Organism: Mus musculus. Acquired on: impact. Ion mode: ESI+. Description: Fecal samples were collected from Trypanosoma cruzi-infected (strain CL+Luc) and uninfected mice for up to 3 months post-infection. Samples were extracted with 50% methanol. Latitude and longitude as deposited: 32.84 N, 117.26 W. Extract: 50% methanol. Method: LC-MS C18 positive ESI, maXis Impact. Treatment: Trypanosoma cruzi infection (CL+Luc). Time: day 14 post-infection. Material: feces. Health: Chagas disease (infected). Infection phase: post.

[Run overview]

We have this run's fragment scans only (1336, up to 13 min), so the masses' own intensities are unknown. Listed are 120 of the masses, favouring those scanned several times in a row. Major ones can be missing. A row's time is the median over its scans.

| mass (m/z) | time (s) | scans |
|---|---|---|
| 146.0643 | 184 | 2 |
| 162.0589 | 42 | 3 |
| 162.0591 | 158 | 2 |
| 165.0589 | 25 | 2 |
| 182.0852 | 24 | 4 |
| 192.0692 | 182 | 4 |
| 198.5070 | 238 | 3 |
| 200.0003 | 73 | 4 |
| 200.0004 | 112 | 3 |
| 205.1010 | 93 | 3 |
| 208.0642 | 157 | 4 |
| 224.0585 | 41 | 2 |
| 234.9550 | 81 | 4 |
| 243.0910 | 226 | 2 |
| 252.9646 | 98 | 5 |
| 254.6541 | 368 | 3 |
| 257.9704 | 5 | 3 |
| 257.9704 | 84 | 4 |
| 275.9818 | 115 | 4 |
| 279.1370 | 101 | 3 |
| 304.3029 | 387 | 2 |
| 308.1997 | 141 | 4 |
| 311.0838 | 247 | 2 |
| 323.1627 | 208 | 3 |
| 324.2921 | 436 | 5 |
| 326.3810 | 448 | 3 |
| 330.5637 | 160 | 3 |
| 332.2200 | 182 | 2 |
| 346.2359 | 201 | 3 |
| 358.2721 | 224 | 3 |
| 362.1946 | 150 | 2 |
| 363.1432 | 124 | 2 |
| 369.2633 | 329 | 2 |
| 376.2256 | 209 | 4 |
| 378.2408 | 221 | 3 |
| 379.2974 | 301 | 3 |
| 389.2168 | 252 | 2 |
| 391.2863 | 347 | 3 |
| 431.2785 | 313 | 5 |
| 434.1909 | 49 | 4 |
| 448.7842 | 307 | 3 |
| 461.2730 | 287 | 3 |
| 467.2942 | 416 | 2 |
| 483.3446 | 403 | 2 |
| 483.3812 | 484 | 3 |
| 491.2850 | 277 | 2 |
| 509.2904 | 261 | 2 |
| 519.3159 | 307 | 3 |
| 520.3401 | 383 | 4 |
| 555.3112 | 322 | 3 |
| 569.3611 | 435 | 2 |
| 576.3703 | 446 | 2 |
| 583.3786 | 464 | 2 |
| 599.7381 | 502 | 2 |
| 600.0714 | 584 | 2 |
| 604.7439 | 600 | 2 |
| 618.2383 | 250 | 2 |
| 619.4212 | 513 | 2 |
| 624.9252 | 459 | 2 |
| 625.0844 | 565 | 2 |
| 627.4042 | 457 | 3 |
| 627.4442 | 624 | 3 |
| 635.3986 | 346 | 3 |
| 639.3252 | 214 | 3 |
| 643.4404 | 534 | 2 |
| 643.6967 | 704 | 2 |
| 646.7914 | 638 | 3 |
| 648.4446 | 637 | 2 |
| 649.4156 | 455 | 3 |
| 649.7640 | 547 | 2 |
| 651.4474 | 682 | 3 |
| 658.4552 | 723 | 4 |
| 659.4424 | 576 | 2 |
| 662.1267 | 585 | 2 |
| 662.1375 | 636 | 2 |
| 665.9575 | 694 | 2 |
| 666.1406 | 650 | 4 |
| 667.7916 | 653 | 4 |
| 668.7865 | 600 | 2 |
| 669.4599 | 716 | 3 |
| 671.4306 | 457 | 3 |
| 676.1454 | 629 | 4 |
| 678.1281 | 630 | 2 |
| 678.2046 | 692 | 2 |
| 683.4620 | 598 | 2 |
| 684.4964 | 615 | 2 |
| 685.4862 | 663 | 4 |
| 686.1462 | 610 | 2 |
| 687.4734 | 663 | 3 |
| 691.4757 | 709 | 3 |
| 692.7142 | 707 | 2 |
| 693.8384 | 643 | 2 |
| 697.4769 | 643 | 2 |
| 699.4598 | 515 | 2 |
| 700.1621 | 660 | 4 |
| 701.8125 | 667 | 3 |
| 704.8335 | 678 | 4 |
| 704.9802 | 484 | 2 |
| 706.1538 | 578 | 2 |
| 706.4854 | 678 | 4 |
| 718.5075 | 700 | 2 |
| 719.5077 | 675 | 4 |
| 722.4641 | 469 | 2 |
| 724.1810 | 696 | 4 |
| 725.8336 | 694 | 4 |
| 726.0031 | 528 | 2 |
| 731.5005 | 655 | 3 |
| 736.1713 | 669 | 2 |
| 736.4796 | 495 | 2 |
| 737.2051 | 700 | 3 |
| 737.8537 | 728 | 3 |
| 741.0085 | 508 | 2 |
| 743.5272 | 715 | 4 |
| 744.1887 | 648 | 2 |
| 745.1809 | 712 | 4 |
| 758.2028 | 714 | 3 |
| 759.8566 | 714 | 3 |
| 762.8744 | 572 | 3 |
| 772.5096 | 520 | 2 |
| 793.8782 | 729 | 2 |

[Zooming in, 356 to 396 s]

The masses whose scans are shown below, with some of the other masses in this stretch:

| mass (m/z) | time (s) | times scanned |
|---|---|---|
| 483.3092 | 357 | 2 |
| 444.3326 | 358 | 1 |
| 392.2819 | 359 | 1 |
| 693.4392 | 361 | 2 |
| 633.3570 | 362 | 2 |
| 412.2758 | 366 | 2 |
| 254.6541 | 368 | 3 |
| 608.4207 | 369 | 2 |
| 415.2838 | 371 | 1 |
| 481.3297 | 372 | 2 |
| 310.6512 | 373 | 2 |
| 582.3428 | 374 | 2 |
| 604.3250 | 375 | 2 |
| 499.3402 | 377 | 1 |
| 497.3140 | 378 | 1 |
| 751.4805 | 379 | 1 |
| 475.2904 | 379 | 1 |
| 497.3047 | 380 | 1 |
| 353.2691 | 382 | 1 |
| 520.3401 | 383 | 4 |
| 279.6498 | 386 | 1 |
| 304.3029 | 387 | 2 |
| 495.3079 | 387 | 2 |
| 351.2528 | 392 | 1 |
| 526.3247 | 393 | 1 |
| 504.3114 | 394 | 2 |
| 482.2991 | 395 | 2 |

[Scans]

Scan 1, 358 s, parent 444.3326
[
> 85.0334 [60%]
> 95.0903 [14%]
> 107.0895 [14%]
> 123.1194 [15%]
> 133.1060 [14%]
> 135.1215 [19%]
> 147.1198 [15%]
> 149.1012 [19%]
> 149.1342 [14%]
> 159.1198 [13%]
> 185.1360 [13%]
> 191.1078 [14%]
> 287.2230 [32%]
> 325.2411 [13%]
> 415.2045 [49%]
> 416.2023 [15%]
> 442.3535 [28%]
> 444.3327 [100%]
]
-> Ion formula probably C24H46NO6+.

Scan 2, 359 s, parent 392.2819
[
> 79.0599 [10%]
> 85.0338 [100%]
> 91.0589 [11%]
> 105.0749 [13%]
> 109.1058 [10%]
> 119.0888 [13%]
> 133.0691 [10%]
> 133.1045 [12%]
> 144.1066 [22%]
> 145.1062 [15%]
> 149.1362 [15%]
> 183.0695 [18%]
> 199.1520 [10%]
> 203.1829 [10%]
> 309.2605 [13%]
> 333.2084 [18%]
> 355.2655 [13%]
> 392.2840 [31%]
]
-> Ion formula probably C23H38NO4+. A better scan would help confirm this. Much of the strong signal is not assigned to this ion.

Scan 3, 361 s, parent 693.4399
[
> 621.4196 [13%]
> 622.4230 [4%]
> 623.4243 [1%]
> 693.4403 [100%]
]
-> Likely formula C33H66O13 ([M+Na]+, ion C33H66NaO13+). This ion alone may not settle the call. Confidence 0.83.

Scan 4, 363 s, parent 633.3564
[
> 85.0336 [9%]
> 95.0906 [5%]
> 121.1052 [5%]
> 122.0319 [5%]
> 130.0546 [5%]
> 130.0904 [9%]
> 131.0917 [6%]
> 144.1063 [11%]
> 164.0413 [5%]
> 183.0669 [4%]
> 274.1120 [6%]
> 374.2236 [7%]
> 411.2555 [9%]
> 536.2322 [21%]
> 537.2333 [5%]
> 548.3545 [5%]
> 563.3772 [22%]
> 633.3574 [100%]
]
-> No confident formula. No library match.

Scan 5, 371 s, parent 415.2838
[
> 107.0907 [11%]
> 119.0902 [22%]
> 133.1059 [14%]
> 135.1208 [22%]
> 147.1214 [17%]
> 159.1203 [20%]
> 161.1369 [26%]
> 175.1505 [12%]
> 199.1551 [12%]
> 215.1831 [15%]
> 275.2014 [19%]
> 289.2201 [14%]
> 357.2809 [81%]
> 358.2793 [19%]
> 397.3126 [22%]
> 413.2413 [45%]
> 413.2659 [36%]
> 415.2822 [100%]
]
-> The ion is C24H40NaO4+. A better scan would help confirm this. Much of the strong signal is not assigned to this ion.

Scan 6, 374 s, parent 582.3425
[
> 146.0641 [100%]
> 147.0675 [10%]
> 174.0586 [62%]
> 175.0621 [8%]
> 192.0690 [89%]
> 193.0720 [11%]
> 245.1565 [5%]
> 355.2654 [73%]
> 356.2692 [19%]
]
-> The ion is C34H48NO7+. A better scan would help confirm this. Much of the strong signal is not assigned to this ion.

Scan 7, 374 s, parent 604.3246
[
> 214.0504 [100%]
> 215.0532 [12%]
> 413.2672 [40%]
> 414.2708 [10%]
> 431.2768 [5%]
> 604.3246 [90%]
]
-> Ion formula probably C34H47NNaO7+. Confidence 0.64.
Candidates for C34H47NO7 [M+Na]+, with the chance of each:
- CC(CCC(=O)O)C1CCC2C3C(O)CC4CC(OC(=O)CC5C(=O)Nc6ccccc65)CCC4(C)C3CC(O)C12C (in silico) 23%
- none of these 77%
Assigned peaks:
- 413.2672 C24H38NaO4+ (loss of C10H9NO3)
- 604.3246 precursor

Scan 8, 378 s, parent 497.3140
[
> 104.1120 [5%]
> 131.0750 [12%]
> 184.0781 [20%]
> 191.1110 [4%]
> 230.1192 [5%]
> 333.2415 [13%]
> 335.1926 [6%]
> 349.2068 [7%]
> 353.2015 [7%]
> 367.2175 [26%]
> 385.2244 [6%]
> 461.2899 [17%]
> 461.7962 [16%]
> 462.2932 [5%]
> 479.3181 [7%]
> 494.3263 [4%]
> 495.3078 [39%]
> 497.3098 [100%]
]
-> Ion formula probably C27H45O8+. The call may need more than this one scan.

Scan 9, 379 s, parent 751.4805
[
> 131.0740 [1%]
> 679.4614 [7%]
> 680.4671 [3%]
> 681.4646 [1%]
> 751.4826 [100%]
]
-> Ion formula probably C36H72NaO14+. This ion alone may not settle the call. Confidence 0.64.

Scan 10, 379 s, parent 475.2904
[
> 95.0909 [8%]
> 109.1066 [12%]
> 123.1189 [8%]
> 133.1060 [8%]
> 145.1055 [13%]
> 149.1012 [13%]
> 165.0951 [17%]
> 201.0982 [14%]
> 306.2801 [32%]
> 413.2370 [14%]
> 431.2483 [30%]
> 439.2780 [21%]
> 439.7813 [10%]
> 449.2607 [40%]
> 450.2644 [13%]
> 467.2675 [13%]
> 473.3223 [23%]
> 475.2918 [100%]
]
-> No confident formula. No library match.

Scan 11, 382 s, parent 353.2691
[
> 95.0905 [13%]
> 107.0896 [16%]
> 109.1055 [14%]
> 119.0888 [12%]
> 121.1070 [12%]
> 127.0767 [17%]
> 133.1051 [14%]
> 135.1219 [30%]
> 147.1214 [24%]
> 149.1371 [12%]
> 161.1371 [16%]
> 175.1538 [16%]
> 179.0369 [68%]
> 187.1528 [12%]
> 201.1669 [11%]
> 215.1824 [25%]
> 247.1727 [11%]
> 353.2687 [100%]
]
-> Ion formula probably C21H37O4+. A better scan would help confirm this. Much of the strong signal is not assigned to this ion.

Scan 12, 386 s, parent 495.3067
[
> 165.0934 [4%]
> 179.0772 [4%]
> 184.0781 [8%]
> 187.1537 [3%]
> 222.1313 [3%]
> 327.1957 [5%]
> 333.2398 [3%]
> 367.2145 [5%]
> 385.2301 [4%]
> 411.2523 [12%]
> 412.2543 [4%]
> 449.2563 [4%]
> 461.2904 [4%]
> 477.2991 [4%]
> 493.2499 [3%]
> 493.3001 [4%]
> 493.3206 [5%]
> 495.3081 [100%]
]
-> Ion formula probably C29H40N3O4+. The selected precursor is its M+1 isotope peak. Confidence 0.55.

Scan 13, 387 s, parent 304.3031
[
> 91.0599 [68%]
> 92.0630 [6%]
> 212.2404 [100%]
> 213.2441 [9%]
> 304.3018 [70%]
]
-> The ion is C21H38N+. Confidence 0.90. Likely class: Benzene and substituted derivatives. A better scan would help confirm this.
Assigned peaks:
- 212.2404 C14H30N+ (loss of C7H8)
- 304.3018 precursor

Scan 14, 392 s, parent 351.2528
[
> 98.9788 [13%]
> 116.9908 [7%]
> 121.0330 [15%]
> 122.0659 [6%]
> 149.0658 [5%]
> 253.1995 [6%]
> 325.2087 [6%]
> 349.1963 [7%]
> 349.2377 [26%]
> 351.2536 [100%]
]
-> The ion is C19H36NaO4+. This ion alone may not settle the call.

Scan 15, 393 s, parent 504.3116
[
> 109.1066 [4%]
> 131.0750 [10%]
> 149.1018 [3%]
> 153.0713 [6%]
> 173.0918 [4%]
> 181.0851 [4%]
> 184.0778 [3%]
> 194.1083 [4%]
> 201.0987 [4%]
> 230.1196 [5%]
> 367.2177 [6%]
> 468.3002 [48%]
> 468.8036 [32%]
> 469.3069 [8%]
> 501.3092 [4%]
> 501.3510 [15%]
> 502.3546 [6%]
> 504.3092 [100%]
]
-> Ion formula probably C25H47NO7P+. May be an in-source fragment.

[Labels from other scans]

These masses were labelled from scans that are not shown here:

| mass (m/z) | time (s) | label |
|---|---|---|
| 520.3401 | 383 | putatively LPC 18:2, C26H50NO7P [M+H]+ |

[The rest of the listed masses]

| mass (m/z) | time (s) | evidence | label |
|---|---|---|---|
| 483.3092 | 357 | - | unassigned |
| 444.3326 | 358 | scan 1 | tentatively C24H46NO6+ |
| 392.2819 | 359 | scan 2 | tentatively C23H38NO4+ (the spectrum may be mixed) |
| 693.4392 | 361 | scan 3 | probably C33H66O13 [M+Na]+ |
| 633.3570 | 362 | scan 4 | unassigned |
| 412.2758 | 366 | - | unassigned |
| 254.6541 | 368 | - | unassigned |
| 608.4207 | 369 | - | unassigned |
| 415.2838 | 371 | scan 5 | probably C24H40NaO4+ (the spectrum may be mixed) |
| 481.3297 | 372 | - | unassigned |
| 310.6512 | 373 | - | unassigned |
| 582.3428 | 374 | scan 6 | probably C34H48NO7+ (the spectrum may be mixed) |
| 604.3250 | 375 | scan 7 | tentatively C34H47NNaO7+ |
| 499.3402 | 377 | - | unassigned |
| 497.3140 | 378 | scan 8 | tentatively C27H45O8+ |
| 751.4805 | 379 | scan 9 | tentatively C36H72NaO14+ |
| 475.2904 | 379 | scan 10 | unassigned |
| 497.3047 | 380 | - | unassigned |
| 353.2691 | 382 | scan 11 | tentatively C21H37O4+ (the spectrum may be mixed) |
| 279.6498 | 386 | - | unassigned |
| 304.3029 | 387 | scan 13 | probably C21H38N+ |
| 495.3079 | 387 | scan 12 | perhaps an isotope peak of C29H40N3O4+ |
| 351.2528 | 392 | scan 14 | probably C19H36NaO4+ |
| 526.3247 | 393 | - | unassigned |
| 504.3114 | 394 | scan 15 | tentatively C25H47NO7P+ |
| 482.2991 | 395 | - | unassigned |